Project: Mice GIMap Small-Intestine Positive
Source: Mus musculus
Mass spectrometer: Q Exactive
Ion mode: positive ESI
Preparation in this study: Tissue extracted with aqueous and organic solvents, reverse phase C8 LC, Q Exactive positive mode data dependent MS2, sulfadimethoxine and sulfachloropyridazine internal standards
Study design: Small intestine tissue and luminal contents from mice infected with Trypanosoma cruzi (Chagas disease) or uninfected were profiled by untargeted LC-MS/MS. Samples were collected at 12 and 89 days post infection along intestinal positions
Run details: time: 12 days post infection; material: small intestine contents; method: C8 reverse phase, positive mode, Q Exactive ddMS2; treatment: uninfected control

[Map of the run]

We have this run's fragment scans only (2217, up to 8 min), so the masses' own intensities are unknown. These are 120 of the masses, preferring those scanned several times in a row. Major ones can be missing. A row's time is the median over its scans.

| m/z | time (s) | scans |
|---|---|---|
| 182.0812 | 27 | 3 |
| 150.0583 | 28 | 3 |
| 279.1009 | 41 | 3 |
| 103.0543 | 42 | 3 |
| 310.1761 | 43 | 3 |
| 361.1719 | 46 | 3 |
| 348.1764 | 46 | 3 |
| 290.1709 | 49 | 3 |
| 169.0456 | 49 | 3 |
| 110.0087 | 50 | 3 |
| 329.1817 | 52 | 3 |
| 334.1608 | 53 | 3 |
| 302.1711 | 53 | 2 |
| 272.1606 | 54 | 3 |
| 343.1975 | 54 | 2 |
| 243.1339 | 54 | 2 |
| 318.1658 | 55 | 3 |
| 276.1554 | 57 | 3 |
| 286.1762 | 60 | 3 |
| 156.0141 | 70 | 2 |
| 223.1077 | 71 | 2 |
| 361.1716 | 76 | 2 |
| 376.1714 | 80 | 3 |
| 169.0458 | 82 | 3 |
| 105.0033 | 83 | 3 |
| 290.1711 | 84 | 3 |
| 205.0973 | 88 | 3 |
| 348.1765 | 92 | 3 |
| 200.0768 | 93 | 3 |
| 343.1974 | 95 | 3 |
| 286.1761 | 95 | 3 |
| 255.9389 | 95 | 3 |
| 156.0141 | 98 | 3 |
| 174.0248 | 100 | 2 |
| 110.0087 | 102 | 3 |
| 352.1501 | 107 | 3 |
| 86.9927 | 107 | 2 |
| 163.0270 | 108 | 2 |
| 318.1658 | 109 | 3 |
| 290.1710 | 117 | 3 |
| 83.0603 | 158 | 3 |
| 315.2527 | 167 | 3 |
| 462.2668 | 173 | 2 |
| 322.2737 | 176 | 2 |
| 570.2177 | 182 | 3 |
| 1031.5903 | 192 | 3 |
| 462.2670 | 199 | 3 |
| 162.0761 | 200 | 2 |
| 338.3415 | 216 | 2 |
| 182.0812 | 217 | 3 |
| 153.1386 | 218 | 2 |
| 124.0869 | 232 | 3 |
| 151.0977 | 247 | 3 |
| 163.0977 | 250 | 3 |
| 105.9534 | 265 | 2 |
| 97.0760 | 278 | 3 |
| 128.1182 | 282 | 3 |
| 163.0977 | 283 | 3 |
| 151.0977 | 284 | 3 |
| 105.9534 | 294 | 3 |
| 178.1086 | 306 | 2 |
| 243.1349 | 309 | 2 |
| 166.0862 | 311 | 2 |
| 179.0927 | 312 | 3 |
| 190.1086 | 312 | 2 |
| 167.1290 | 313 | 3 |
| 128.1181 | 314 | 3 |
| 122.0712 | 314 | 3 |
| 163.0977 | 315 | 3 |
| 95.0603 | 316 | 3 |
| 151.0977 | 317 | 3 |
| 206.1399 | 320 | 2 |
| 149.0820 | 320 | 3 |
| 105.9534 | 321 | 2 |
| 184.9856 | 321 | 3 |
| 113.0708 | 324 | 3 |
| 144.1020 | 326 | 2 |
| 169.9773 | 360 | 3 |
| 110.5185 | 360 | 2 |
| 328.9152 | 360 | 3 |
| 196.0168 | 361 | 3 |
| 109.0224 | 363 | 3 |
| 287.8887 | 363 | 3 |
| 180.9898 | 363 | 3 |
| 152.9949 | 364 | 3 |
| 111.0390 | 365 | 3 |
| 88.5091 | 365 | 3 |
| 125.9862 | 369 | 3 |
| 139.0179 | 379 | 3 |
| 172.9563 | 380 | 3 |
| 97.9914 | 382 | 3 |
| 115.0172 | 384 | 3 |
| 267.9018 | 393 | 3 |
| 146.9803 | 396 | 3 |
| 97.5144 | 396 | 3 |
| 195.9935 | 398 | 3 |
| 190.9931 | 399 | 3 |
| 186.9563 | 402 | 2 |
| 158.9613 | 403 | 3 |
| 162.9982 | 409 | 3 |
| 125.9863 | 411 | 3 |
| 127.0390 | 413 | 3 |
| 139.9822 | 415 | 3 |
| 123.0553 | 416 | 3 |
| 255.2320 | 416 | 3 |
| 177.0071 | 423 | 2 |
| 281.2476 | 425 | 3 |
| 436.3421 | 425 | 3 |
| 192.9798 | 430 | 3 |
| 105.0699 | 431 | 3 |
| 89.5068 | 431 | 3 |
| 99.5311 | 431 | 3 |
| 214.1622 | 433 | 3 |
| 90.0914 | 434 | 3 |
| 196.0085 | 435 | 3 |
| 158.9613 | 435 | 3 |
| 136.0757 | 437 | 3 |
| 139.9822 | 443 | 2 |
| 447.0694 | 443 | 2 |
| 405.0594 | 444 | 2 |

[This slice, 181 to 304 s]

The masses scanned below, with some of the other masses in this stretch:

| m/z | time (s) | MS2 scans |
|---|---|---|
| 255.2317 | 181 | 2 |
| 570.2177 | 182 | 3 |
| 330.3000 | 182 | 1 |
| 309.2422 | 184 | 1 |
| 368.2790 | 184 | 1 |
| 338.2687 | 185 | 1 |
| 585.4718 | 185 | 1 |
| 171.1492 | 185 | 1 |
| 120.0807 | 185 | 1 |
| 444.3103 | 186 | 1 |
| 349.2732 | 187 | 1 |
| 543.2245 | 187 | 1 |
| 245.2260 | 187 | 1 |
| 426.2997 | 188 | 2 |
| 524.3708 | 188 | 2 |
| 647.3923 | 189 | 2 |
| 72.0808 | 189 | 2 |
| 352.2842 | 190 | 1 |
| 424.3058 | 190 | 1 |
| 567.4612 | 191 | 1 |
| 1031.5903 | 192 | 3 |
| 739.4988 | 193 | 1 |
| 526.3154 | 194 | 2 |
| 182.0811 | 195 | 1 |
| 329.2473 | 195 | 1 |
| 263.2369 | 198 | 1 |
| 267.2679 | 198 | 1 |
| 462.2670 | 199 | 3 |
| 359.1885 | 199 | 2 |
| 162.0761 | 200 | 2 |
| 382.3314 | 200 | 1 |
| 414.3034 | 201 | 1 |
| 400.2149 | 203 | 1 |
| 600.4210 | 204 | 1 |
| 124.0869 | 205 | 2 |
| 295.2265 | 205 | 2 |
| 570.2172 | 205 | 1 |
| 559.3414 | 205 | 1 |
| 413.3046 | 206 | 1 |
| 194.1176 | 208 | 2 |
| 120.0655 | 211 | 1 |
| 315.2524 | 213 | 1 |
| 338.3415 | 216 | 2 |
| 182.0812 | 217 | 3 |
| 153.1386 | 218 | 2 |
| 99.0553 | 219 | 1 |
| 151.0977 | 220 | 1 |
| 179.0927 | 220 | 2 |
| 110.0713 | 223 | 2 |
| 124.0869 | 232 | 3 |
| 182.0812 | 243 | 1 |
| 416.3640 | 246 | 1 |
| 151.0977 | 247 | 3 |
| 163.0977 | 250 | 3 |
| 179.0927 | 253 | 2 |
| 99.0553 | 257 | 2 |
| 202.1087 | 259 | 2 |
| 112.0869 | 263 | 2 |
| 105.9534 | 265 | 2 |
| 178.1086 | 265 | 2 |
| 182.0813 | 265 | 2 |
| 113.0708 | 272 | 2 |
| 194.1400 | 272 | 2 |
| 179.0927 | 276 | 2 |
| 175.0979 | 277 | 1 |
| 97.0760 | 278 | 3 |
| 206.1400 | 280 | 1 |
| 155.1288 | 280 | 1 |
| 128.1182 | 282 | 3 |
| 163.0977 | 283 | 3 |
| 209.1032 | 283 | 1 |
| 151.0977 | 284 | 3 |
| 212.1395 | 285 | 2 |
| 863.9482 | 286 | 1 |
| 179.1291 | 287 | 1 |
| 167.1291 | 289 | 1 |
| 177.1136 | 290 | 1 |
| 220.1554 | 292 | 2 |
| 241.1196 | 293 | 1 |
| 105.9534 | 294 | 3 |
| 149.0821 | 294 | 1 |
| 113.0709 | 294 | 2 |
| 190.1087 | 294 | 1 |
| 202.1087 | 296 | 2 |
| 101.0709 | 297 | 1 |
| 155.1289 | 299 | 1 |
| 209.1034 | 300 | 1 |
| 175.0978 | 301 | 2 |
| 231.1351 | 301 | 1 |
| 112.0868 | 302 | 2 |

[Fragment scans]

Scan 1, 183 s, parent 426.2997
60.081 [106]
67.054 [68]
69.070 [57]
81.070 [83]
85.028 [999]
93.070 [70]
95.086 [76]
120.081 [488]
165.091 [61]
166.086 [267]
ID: Tentative composition C27H40NO3+. Another ion of the same compound would help confirm this.

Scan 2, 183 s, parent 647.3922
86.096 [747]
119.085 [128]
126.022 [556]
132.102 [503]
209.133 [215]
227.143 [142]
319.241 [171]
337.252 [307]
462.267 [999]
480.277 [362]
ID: Fragments with one fitting formula: 132.102 C6H14NO2+, 119.085 C9H11+, 86.096 C5H12N+.

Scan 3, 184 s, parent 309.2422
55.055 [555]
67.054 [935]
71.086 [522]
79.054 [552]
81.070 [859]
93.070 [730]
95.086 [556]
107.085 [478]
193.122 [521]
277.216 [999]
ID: Neutral losses: CH4O to 277.216. Assigned ions: 277.216 C18H29O2+, 95.086 C7H11+, 93.070 C7H9+, 81.070 C6H9+, 67.054 C5H7+, 55.055 C4H7+. A weak lead: FA 18:3;O methyl ester, C19H32O3, [M+H]+.

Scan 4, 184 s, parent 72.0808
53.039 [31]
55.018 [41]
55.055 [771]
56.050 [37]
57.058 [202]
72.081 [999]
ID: Neutral losses: NH3 to 55.055. Composition C4H10N+; not identified further.

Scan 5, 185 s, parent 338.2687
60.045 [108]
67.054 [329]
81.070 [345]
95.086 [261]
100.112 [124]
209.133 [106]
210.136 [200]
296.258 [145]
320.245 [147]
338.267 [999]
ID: Composition C20H36NO3+; not identified further.

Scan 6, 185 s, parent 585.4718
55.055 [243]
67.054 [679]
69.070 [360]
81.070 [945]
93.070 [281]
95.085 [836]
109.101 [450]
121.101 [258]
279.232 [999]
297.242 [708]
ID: Assigned ions: 297.242 C18H33O3+, 279.232 C18H31O2+, 109.101 C8H13+, 95.085 C7H11+, 81.070 C6H9+, 67.054 C5H7+. Tentative composition C34H65O7+.

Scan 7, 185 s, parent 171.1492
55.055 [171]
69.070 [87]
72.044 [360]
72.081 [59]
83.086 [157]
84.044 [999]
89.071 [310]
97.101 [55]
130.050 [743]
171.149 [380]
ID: Fragment formulas: 89.071 C3H9N2O+, 84.044 C4H6NO+, 83.086 C6H11+, 72.044 C3H6NO+, 69.070 C5H9+, 55.055 C4H7+. Ion C9H19N2O+, likely [M+H]+ of C9H18N2O; structure open.

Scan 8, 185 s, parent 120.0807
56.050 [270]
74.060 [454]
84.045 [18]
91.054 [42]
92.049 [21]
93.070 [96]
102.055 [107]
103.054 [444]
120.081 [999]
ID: Neutral losses: NH3 to 103.054, HCN to 93.070. Composition C8H10N+; not identified further. Possibly formed in the source.

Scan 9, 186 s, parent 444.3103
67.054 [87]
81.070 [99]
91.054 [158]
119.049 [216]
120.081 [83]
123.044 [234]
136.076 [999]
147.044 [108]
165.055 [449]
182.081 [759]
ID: A weak lead: FA 18:2 amide of tyrosine, C27H41NO4, [M+H]+.

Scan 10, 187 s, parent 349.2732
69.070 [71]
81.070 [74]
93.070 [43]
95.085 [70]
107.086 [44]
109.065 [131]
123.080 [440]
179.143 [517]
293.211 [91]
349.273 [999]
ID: Neutral losses: C4H8 to 293.211. Assigned product ions: 179.143 C12H19O+, 123.080 C8H11O+. Tentatively 12,15-Epoxy-13,14-dimethyleicosa-10,12,14-trienoic acid, CCCCCc1oc(C=CCCCCCCCCC(=O)O)c(C)c1C or a related isomer (C22H36O3, [M+H]+). Likely class: Fatty Acyls.

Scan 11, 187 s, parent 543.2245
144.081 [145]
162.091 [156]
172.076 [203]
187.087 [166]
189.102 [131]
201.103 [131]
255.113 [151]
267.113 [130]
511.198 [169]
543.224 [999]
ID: Neutral losses: CH4O to 511.198. Tentative composition C30H31N4O6+. Likely class: Tetrapyrroles and derivatives.

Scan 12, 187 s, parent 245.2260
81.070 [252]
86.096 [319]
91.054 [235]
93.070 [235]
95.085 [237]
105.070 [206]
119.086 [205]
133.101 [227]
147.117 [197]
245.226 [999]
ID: Fragments with one fitting formula: 133.101 C10H13+, 95.085 C7H11+, 93.070 C7H9+, 91.054 C7H7+, 81.070 C6H9+.

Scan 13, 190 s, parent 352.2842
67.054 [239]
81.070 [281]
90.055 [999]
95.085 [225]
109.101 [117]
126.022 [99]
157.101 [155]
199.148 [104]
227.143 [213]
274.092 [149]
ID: Ion C21H38NO3+, likely [M+H]+ of C21H37NO3; structure open.

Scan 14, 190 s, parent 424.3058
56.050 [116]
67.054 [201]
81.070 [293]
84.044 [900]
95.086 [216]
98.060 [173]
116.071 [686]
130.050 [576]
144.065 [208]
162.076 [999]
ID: Fragments: 162.076 C6H12NO4+, 130.050 C5H8NO3+, 116.071 C5H10NO2+, 95.086 C7H11+, 84.044 C4H6NO+, 81.070 C6H9+. Ion C24H42NO5+, likely [M+H]+ of C24H41NO5; structure open.

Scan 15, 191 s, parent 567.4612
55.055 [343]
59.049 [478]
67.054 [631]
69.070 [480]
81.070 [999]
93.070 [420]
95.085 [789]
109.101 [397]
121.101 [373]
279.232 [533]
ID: Tentative composition C34H63O6+.

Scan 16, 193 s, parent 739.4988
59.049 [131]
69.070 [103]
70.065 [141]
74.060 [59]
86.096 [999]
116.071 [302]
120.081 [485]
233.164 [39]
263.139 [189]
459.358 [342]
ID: Assigned ions: 459.358 C28H47N2O3+, 120.081 C8H10N+, 116.071 C5H10NO2+, 86.096 C5H12N+. Ion C42H67N4O7+, likely [M+H]+ of C42H66N4O7; structure open. Likely class: Carboxylic acids and derivatives.
Possible structures for C42H66N4O7 [M+H]+ (probability):
0.18 CCCCCC=CCC=CCCCCCCCC(=O)NC(C(=O)NC(C(=O)NC(Cc1ccccc1)C(=O)N1CCCC1C(=O)O)C(C)CC)C(C)O (in silico)
0.82 something else

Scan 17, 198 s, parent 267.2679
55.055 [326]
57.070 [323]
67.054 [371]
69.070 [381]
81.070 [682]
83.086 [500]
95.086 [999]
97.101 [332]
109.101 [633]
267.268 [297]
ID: Assigned product ions: 109.101 C8H13+, 95.086 C7H11+, 83.086 C6H11+, 81.070 C6H9+. A weak lead: FOH 18:2, C18H34O, [M+H]+.

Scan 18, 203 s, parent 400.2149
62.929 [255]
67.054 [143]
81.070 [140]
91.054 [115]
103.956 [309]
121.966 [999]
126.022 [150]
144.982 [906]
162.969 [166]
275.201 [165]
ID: Fragments with one fitting formula: 91.054 C7H7+, 81.070 C6H9+, 67.054 C5H7+.

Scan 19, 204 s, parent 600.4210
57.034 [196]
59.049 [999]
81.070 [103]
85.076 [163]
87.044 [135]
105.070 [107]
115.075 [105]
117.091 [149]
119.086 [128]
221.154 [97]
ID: Fragments with one fitting formula: 117.091 C6H13O2+, 87.044 C4H7O2+, 85.076 C4H9N2+, 59.049 C3H7O+, 57.034 C3H5O+. Candidate ion formulas, none certain: C31H58N3O8+, score 0.13.

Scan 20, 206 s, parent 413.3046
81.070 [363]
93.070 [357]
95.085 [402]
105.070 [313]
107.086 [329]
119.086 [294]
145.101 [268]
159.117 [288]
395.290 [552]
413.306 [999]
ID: Fragments with one fitting formula: 107.086 C8H11+, 105.070 C8H9+, 95.085 C7H11+, 93.070 C7H9+, 81.070 C6H9+.

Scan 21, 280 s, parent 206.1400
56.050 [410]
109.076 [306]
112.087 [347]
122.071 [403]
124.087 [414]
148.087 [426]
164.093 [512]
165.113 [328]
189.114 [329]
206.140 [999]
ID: Tentative composition C10H16N5+.

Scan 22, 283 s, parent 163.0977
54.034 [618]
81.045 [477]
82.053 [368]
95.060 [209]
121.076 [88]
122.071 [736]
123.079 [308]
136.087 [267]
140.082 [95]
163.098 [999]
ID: Composition C8H11N4+; not identified further.

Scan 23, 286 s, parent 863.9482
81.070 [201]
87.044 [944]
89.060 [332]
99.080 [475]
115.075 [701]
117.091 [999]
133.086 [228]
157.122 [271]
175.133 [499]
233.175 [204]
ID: Fragments with one fitting formula: 117.091 C6H13O2+, 115.075 C6H11O2+, 99.080 C6H11O+, 89.060 C4H9O2+, 87.044 C4H7O2+.

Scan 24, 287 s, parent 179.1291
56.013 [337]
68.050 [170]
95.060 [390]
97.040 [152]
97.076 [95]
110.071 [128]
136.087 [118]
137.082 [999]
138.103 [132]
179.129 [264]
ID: Assigned ions: 137.082 C6H9N4+, 95.060 C5H7N2+, 68.050 C4H6N+. Composition C9H15N4+; not identified further.

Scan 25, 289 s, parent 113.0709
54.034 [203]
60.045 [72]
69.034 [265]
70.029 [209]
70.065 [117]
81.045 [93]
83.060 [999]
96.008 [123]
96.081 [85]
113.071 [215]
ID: Composition C5H9N2O+; not identified further.

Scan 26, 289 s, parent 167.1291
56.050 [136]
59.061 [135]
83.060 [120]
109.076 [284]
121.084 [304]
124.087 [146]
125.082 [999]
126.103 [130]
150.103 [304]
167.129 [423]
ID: Fragments: 150.103 C8H12N3+, 125.082 C5H9N4+, 109.076 C6H9N2+. Composition C8H15N4+; not identified further.

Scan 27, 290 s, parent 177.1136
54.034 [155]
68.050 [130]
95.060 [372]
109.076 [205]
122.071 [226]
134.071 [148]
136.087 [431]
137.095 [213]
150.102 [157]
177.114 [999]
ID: Composition C9H13N4+; not identified further.

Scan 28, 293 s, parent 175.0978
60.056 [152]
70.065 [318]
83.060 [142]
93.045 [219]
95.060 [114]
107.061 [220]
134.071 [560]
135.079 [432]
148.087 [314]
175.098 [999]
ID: Fragments: 148.087 C8H10N3+, 134.071 C7H8N3+, 107.061 C6H7N2+, 93.045 C5H5N2+, 83.060 C4H7N2+, 70.065 C4H8N+. Composition C9H11N4+; not identified further.

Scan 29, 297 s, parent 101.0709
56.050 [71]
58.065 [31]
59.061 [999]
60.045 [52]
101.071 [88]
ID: Ion C4H9N2O+, likely [M+H]+ of C4H8N2O; structure open.
Possible structures for C4H8N2O [M+H]+ (probability):
0.20 N-(1-aminoethylidene)acetamide, CC(=O)N=C(C)N
0.05 N-(methyliminomethyl)acetamide, CN=CNC(C)=O
0.75 something else

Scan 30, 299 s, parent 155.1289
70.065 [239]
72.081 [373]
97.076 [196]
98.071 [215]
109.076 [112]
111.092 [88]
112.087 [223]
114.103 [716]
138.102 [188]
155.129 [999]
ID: Assigned product ions: 114.103 C5H12N3+, 112.087 C5H10N3+, 98.071 C4H8N3+, 97.076 C5H9N2+, 72.081 C4H10N+, 70.065 C4H8N+. Composition C7H15N4+; not identified further.

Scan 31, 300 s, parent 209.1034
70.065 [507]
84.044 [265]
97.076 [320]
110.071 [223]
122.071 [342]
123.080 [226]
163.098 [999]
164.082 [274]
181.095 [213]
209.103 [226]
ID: Assigned product ions: 163.098 C8H11N4+, 122.071 C6H8N3+, 70.065 C4H8N+. Composition C9H13N4O2+; not identified further. Likely class: Carboxylic acids and derivatives.
Possible structures for C9H14N4O3 [M+H-H2O]+ (probability):
0.22 Carnosine, NCCC(=O)NC(Cc1cnc[nH]1)C(=O)O
0.78 something else

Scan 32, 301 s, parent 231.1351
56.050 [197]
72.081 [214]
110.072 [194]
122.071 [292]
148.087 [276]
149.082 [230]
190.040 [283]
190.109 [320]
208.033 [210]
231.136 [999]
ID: Composition C11H15N6+; not identified further. Another ion of the same compound would help confirm this.

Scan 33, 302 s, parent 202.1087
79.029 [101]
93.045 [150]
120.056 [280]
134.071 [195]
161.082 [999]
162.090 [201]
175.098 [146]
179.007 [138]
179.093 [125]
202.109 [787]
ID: Composition C10H12N5+; not identified further.

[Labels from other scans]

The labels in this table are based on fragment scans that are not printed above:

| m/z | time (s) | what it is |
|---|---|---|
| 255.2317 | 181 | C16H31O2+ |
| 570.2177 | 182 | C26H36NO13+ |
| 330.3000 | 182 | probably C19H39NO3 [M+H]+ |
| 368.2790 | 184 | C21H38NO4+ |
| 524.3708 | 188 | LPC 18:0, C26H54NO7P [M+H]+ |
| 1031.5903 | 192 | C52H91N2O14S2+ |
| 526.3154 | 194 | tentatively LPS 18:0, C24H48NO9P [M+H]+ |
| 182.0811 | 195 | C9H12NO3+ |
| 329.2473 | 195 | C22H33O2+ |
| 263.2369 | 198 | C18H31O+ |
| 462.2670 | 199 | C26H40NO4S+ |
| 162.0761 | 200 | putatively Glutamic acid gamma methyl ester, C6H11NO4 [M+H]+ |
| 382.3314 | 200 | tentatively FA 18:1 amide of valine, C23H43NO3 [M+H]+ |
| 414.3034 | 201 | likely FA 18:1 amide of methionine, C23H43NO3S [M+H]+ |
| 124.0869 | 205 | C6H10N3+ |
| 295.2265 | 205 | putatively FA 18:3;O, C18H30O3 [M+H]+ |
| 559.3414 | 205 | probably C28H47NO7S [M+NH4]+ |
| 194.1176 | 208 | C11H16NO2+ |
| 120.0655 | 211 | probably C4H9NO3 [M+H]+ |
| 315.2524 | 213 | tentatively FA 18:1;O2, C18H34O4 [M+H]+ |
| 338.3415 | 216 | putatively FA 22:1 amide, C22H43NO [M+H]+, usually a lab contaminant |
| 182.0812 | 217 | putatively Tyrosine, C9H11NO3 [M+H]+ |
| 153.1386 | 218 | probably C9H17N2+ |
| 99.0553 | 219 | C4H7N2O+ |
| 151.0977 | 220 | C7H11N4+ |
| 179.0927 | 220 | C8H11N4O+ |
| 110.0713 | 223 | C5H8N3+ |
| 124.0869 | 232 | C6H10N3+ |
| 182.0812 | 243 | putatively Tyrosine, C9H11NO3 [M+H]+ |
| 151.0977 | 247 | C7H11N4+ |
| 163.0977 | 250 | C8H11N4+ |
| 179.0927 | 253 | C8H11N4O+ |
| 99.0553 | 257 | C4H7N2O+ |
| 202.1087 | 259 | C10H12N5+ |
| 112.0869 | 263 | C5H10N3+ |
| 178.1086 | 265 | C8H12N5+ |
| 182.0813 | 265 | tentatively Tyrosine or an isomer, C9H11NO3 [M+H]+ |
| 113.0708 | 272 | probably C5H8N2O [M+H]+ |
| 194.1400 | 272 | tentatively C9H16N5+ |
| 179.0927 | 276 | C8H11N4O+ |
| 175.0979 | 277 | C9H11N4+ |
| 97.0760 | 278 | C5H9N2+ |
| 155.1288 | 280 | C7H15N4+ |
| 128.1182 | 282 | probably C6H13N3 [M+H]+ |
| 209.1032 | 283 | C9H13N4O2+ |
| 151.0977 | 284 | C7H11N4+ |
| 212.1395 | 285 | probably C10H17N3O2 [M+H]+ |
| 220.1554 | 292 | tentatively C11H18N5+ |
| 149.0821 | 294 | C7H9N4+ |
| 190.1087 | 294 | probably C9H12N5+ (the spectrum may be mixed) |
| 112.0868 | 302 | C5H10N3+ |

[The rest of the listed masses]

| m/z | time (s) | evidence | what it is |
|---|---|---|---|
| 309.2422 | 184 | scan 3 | tentatively FA 18:3;O methyl ester, C19H32O3 [M+H]+ |
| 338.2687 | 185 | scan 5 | C20H36NO3+ |
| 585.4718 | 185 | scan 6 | tentatively C34H65O7+ |
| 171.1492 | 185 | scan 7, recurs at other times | probably C9H18N2O [M+H]+ (perhaps background, or a peak's tail) |
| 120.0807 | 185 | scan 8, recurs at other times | C8H10N+ (perhaps background, or a peak's tail) |
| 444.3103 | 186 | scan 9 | tentatively FA 18:2 amide of tyrosine, C27H41NO4 [M+H]+ |
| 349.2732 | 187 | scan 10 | tentatively 12,15-Epoxy-13,14-dimethyleicosa-10,12,14-trienoic acid or an isomer, C22H36O3 [M+H]+ |
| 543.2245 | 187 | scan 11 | tentatively C30H31N4O6+ |
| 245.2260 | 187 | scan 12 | unknown |
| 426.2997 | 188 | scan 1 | tentatively C27H40NO3+ |
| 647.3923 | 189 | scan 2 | unknown |
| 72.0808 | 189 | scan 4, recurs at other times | C4H10N+ (perhaps background, or a peak's tail) |
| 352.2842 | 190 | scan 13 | probably C21H37NO3 [M+H]+ |
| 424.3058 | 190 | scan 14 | probably C24H41NO5 [M+H]+ |
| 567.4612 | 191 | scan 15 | tentatively C34H63O6+ |
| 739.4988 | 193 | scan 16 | probably C42H66N4O7 [M+H]+ |
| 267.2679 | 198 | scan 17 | tentatively FOH 18:2, C18H34O [M+H]+ |
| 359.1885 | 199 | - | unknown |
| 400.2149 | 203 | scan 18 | unknown |
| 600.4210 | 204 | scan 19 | unknown |
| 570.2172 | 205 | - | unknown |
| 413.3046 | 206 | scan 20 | unknown |
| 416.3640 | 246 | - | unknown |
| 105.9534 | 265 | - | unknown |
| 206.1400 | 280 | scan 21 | tentatively C10H16N5+ |
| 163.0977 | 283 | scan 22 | C8H11N4+ |
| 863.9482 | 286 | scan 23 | unknown |
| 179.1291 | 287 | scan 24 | C9H15N4+ |
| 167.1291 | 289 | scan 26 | C8H15N4+ |
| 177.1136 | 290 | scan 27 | C9H13N4+ |
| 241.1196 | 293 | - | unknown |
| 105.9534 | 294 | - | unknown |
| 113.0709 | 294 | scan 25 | C5H9N2O+ |
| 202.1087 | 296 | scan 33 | C10H12N5+ |
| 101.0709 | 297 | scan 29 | probably C4H8N2O [M+H]+ |
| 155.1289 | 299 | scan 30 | C7H15N4+ |
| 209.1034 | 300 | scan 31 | C9H13N4O2+ |
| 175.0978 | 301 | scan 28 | C9H11N4+ |
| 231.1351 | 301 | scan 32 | probably C11H15N6+ |